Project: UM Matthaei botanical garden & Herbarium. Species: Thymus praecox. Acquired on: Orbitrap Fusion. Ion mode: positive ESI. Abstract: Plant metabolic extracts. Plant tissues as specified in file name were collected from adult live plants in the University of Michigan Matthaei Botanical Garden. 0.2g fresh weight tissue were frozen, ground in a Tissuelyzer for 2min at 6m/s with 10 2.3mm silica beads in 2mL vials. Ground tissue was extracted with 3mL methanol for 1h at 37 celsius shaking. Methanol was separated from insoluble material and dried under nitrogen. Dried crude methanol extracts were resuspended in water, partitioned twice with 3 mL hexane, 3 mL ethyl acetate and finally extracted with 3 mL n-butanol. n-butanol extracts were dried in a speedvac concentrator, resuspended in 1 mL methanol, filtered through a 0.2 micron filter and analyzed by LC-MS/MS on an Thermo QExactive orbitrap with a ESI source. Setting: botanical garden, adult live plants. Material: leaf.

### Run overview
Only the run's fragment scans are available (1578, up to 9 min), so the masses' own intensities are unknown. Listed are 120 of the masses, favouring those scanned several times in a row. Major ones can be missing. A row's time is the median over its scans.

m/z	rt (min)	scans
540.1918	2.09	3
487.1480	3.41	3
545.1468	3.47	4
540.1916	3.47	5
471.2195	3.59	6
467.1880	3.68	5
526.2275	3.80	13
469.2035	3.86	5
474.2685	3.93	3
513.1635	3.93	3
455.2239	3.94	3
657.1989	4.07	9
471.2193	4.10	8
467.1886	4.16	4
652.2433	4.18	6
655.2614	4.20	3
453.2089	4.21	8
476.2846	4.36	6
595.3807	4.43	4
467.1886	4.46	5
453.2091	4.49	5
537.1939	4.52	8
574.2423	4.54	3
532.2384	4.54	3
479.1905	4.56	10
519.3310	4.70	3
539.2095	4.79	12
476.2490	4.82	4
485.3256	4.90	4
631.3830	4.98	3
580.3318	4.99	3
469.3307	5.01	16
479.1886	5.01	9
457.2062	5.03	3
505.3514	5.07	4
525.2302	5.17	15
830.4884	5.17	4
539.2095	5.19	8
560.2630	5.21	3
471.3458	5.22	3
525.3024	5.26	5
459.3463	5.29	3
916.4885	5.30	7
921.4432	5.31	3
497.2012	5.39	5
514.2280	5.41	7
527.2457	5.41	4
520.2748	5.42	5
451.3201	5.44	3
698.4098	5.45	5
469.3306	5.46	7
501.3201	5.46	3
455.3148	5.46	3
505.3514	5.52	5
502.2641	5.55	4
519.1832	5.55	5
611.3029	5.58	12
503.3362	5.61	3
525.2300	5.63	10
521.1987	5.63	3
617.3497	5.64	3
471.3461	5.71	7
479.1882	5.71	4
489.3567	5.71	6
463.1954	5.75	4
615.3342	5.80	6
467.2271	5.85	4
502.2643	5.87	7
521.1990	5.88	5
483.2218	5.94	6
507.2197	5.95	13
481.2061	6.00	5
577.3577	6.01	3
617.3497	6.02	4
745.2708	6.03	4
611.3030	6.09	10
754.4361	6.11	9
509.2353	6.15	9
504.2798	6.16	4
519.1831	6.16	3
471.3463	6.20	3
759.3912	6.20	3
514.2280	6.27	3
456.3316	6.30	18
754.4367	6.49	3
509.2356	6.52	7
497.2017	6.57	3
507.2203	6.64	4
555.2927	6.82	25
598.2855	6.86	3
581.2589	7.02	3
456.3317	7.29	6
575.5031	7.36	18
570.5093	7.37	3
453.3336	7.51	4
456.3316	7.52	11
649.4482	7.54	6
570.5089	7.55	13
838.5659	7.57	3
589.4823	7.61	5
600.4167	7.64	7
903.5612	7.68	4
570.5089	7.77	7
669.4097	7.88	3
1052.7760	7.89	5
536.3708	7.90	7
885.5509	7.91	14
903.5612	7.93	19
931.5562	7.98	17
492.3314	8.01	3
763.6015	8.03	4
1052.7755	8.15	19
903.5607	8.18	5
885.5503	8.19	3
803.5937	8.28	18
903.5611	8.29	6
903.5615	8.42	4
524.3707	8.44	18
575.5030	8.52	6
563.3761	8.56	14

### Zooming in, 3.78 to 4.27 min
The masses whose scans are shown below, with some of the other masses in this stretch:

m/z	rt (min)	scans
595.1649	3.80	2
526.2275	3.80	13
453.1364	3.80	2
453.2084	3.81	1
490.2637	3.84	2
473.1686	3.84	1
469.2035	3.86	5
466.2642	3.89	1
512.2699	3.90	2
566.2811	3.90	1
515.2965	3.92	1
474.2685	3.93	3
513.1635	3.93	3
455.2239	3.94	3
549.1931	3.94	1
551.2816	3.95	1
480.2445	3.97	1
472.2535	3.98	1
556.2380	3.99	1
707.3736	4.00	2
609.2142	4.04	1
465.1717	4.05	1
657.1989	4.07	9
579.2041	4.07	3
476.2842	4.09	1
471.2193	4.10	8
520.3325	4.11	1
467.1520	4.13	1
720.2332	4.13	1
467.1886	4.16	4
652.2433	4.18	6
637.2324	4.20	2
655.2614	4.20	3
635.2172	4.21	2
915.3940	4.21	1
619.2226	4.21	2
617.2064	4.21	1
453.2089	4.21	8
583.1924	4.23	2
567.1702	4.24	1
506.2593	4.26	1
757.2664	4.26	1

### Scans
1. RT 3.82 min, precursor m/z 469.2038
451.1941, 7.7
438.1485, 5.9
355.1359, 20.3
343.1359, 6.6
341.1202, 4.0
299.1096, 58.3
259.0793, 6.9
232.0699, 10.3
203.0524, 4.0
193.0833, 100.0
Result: No formula scored well. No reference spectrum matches.

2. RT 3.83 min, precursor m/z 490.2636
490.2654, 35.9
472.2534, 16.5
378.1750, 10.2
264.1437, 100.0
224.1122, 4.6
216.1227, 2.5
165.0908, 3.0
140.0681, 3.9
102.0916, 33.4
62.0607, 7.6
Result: Losses from the precursor: H2O to 472.2534. By mass alone: 102.0916 C5H12NO+, 62.0607 C2H8NO+. No formula scored well. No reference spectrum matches.

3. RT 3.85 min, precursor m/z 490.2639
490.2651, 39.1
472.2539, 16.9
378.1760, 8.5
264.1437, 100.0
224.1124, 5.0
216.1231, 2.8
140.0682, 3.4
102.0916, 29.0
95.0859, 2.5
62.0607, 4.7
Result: Losses from the precursor: H2O to 472.2539. By mass alone: 102.0916 C5H12NO+. No formula scored well. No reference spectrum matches.

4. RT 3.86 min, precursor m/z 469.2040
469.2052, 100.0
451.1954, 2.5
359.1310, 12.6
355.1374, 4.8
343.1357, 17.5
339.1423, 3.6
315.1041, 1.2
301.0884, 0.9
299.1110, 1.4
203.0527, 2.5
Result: Ion formula probably C21H34NaO10+.
Peak assignments:
m/z 203.0527 C6H12NaO6+
m/z 299.1110 C12H20NaO7+ (loss of C9H14O3)
m/z 339.1423 C15H24NaO7+ (loss of C6H10O3)
m/z 355.1374 C15H24NaO8+ (loss of C6H10O2)
m/z 359.1310 C14H24NaO9+ (loss of C7H10O)
m/z 451.1954 C21H32NaO9+ (loss of H2O)
m/z 469.2052 C21H34NaO10+ precursor

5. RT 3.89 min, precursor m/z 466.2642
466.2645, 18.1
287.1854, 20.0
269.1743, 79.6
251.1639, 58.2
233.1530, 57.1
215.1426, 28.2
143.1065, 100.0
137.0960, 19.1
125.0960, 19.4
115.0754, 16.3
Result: [M+NH4]+ of C21H36O10; a weak lead is Atractyloside A, CC(C)(OC1OC(CO)C(O)C(O)C1O)C1CCC(O)(CO)C2CC(=O)C(C)(O)C2C1 or something close to it.
Peak assignments:
m/z 115.0754 C6H11O2+
m/z 125.0960 C8H13O+
m/z 137.0960 C9H13O+
m/z 143.1065 C8H15O2+
m/z 251.1639 C15H23O3+
m/z 287.1854 C15H27O5+ (loss of C6H13NO5)
m/z 466.2645 C21H40NO10+ precursor

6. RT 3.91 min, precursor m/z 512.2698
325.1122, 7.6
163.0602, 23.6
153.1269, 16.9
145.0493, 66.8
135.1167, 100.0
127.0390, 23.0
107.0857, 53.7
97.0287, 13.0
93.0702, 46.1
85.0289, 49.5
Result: Ion C22H42NO12+, likely [M+NH4]+ of C22H38O12; structure open. Class: Prenol lipids.
Peak assignments:
m/z 85.0289 C4H5O2+
m/z 93.0702 C7H9+
m/z 97.0287 C5H5O2+
m/z 107.0857 C8H11+
m/z 127.0390 C6H7O3+
m/z 135.1167 C10H15+
m/z 145.0493 C6H9O4+
m/z 153.1269 C10H17O+
m/z 163.0602 C6H11O5+

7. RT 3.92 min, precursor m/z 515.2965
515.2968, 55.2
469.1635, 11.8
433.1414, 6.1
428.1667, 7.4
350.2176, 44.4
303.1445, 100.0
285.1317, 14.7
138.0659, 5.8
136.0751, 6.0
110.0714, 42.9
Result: Ion C26H39N6O5+, likely [M+H]+ of C26H38N6O5; structure open.

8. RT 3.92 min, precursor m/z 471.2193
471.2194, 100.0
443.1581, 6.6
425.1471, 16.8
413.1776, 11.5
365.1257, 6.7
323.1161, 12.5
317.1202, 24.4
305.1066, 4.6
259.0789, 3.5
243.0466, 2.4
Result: Composition C21H36NaO10+; not identified further. This scan alone may not settle the call.

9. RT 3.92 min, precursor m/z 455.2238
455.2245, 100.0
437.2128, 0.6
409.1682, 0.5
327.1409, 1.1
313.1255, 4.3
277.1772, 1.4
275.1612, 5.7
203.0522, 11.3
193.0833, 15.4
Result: Ion C21H36NaO9+, likely [M+Na]+ of C21H36O9; structure open.
Peak assignments:
m/z 193.0833 C9H14NaO3+
m/z 203.0522 C6H12NaO6+
m/z 277.1772 C15H26NaO3+ (loss of C6H10O6)
m/z 313.1255 C13H22NaO7+ (loss of C8H14O2)
m/z 455.2245 C21H36NaO9+ precursor

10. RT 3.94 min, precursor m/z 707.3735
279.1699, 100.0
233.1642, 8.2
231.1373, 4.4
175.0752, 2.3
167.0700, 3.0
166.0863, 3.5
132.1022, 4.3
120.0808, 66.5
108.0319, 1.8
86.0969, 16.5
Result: By mass alone: 120.0808 C8H10N+, 86.0969 C5H12N+. No formula scored well. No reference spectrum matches.

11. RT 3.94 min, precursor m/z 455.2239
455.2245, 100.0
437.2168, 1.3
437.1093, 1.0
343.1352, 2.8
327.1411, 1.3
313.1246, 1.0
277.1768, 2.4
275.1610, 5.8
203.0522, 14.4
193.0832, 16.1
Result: Ion C21H36NaO9+, likely [M+Na]+ of C21H36O9; structure open.
Peak assignments:
m/z 193.0832 C9H14NaO3+
m/z 203.0522 C6H12NaO6+
m/z 327.1411 C14H24NaO7+ (loss of C7H12O2)
m/z 437.2168 C21H34NaO8+ (loss of H2O)
m/z 455.2245 C21H36NaO9+ precursor

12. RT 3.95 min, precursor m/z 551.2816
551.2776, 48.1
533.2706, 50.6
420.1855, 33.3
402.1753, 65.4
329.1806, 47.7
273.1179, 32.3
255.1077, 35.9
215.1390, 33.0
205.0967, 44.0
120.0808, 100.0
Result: Ion formula probably C25H39N6O8+.
Peak assignments:
m/z 120.0808 C8H10N+
m/z 215.1390 C10H19N2O3+
m/z 255.1077 C9H19O8+
m/z 402.1753 C16H26N4O8+•
m/z 551.2776 C25H39N6O8+ precursor

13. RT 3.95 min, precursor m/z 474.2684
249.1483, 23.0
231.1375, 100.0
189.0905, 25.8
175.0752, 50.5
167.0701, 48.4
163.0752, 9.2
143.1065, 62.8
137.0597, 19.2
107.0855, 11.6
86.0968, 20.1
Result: By mass alone: 107.0855 C8H11+, 86.0968 C5H12N+. No formula scored well. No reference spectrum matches.

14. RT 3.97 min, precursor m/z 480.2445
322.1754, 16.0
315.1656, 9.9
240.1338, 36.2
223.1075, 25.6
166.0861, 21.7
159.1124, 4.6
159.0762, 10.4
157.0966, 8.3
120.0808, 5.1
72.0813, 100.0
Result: Ion C22H34N5O7+, likely [M+H]+ of C22H33N5O7; structure open. Class: Polypeptides.
Possible structures for C22H33N5O7 [M+H]+ (probability):
CC(N)C(=O)NC(CO)C(=O)NC(C(=O)NCC(=O)NC(Cc1ccccc1)C(=O)O)C(C)C (in silico): 0.13
something else: 0.87
Peak assignments:
m/z 72.0813 C4H10N+
m/z 120.0808 C8H10N+
m/z 159.0762 C6H11N2O3+
m/z 159.1124 C7H15N2O2+
m/z 166.0861 C9H12NO2+
m/z 223.1075 C11H15N2O3+

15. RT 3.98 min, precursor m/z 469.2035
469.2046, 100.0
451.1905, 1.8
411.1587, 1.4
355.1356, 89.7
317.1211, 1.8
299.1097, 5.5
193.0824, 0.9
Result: Ion formula probably C21H34NaO10+. This scan alone may not settle the call.

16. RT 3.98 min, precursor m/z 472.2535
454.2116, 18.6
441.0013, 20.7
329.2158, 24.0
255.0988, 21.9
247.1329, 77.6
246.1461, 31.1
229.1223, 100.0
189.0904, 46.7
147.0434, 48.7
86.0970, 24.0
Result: Ion formula probably C23H38NO9+.
Peak assignments:
m/z 229.1223 C15H17O2+
m/z 247.1329 C15H19O3+

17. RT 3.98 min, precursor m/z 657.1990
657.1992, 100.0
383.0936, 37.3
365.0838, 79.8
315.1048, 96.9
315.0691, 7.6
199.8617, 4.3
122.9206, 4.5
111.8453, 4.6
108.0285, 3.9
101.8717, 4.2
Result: Ion C27H38NaO17+, likely [M+Na]+ of C27H38O17; structure open. Class: Tannins. Another ion of the same compound would help confirm this.
Peak assignments:
m/z 315.0691 C11H16NaO9+
m/z 315.1048 C12H20NaO8+
m/z 365.0838 C15H18NaO9+
m/z 657.1992 C27H38NaO17+ precursor

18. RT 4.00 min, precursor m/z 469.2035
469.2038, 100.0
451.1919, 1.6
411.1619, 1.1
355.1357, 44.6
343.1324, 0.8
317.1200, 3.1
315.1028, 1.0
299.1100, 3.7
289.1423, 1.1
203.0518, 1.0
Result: Ion formula probably C21H34NaO10+. This scan alone may not settle the call.

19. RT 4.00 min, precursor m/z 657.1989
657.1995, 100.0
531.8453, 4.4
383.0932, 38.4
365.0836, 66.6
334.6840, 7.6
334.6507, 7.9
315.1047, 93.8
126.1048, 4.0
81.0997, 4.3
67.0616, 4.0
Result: Composition C27H38NaO17+; not identified further. Another ion of the same compound would help confirm this.

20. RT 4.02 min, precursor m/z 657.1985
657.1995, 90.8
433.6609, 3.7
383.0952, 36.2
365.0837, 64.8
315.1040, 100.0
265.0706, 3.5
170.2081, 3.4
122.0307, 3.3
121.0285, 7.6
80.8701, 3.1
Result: Composition C27H38NaO17+; not identified further. Another ion of the same compound would help confirm this.

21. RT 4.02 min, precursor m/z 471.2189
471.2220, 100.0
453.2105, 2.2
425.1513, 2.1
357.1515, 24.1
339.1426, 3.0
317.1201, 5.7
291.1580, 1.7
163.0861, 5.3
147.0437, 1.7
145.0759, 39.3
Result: Composition C21H36NaO10+; not identified further. This scan alone may not settle the call.

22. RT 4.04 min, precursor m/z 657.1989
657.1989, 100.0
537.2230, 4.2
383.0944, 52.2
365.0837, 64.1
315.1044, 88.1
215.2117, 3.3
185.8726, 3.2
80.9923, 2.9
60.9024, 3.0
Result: Composition C27H38NaO17+; not identified further. Another ion of the same compound would help confirm this.

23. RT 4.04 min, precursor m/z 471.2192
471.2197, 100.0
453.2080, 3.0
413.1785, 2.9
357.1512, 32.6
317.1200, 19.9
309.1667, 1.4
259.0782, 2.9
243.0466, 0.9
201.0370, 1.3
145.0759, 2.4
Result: Ion formula probably C21H36NaO10+. This scan alone may not settle the call.

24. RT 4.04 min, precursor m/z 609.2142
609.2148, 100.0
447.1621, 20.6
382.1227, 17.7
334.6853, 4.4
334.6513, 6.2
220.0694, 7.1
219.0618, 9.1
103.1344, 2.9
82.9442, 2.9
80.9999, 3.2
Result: Composition C27H38NaO14+; not identified further. This scan alone may not settle the call.

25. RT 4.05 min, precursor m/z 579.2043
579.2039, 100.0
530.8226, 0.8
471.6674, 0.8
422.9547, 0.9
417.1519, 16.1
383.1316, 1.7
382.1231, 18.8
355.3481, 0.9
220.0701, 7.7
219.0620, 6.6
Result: Ion C26H36NaO13+, likely [M+Na]+ of C26H36O13; structure open. This scan alone may not settle the call.
Peak assignments:
m/z 382.1231 C16H23NaO9+•
m/z 383.1316 C16H24NaO9+ (loss of C10H12O4)
m/z 417.1519 C20H26NaO8+ (loss of C6H10O5)
m/z 579.2039 C26H36NaO13+ precursor

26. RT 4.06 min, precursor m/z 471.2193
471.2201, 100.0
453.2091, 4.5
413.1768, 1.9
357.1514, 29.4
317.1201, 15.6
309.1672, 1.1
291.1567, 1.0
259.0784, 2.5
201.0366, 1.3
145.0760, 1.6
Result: Composition C21H36NaO10+; not identified further. This scan alone may not settle the call.

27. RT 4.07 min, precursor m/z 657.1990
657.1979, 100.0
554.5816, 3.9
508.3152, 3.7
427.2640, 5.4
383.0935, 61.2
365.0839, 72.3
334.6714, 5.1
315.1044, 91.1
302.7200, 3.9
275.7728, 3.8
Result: Composition C27H38NaO17+; not identified further. Another ion of the same compound would help confirm this.

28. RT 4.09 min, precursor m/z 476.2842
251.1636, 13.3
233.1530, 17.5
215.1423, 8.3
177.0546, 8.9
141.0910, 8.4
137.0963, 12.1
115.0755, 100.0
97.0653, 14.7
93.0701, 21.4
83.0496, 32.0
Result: Ion formula probably C23H42NO9+.
Peak assignments:
m/z 83.0496 C5H7O+
m/z 93.0701 C7H9+
m/z 97.0653 C6H9O+
m/z 115.0755 C6H11O2+
m/z 137.0963 C9H13O+
m/z 141.0910 C8H13O2+
m/z 177.0546 C10H9O3+

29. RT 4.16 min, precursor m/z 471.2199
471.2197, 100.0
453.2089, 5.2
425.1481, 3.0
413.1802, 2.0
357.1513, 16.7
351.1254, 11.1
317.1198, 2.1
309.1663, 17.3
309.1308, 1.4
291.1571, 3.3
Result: Ion C21H36NaO10+, likely [M+Na]+ of C21H36O10; structure open.

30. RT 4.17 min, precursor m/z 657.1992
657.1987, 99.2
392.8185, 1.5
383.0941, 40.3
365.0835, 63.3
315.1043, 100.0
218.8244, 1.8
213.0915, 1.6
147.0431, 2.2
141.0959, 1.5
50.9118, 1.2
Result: Composition C27H38NaO17+; not identified further. Another ion of the same compound would help confirm this.

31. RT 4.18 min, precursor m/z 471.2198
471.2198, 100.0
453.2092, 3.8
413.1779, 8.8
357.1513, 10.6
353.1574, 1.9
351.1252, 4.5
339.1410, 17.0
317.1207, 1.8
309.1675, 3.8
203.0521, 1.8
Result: Ion C21H36NaO10+, likely [M+Na]+ of C21H36O10; structure open.
Peak assignments:
m/z 203.0521 C6H12NaO6+
m/z 309.1675 C15H26NaO5+ (loss of C6H10O5)
m/z 317.1207 C12H22NaO8+ (loss of C9H14O2)
m/z 339.1410 C15H24NaO7+ (loss of C6H12O3)
m/z 353.1574 C16H26NaO7+ (loss of C5H10O3)
m/z 413.1779 C18H30NaO9+ (loss of C3H6O)
m/z 453.2092 C21H34NaO9+ (loss of H2O)
m/z 471.2198 C21H36NaO10+ precursor

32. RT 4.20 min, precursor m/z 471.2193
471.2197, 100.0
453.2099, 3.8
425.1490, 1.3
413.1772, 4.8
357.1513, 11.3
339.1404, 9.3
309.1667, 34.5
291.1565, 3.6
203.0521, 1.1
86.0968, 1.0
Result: Ion C21H36NaO10+, likely [M+Na]+ of C21H36O10; structure open.

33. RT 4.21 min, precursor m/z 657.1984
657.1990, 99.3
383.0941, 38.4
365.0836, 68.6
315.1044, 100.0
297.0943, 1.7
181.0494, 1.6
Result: Composition C27H38NaO17+; not identified further. Another ion of the same compound would help confirm this.

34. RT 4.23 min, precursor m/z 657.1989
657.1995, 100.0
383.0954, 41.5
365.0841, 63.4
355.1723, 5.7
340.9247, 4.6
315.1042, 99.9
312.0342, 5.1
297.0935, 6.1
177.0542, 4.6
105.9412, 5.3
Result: Ion formula probably C27H38NaO17+. Another ion of the same compound would help confirm this.
Peak assignments:
m/z 177.0542 C10H9O3+
m/z 355.1723 C16H28NaO7+
m/z 365.0841 C15H18NaO9+
m/z 383.0954 C15H20NaO10+
m/z 657.1995 C27H38NaO17+ precursor

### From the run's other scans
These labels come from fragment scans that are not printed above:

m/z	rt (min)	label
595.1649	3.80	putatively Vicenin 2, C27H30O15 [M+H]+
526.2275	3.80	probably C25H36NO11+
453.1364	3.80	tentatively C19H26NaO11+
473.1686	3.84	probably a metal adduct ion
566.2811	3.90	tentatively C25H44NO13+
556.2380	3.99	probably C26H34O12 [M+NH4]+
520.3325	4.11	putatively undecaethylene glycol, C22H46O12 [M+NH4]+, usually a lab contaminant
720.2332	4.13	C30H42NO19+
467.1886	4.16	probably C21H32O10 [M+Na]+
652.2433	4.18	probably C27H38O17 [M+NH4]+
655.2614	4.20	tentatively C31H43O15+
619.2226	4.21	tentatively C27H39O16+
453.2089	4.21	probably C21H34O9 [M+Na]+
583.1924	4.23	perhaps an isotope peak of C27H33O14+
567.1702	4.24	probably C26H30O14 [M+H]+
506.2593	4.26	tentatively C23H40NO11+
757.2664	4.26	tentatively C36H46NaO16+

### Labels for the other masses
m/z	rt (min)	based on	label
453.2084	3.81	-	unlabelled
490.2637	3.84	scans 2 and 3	unlabelled
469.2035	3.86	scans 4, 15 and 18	tentatively C21H34NaO10+
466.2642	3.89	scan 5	tentatively Atractyloside A or an isomer, C21H36O10 [M+NH4]+
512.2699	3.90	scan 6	probably C22H38O12 [M+NH4]+
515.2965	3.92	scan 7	probably C26H38N6O5 [M+H]+
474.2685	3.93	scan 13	unlabelled
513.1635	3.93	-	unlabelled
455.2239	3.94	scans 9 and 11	probably C21H36O9 [M+Na]+
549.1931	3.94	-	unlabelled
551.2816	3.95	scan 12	tentatively C25H39N6O8+
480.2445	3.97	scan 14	probably C22H33N5O7 [M+H]+
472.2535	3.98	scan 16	tentatively C23H38NO9+
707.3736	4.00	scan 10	unlabelled
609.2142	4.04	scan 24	probably C27H38NaO14+
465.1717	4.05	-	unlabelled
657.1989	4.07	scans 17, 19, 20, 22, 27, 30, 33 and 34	probably C27H38O17 [M+Na]+
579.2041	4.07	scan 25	probably C26H36O13 [M+Na]+
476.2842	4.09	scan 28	tentatively C23H42NO9+
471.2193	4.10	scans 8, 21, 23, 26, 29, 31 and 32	probably C21H36O10 [M+Na]+
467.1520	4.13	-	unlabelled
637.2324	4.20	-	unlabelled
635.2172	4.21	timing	probably [M+H]+ of the molecule that gives 652.2433 (C27H38O17)
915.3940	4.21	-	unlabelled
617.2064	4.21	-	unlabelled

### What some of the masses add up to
- At 4.18 min, 2 masses probably come from one molecule, C27H38O17: 652.2433 [M+NH4]+ and 635.2172 [M+H]+.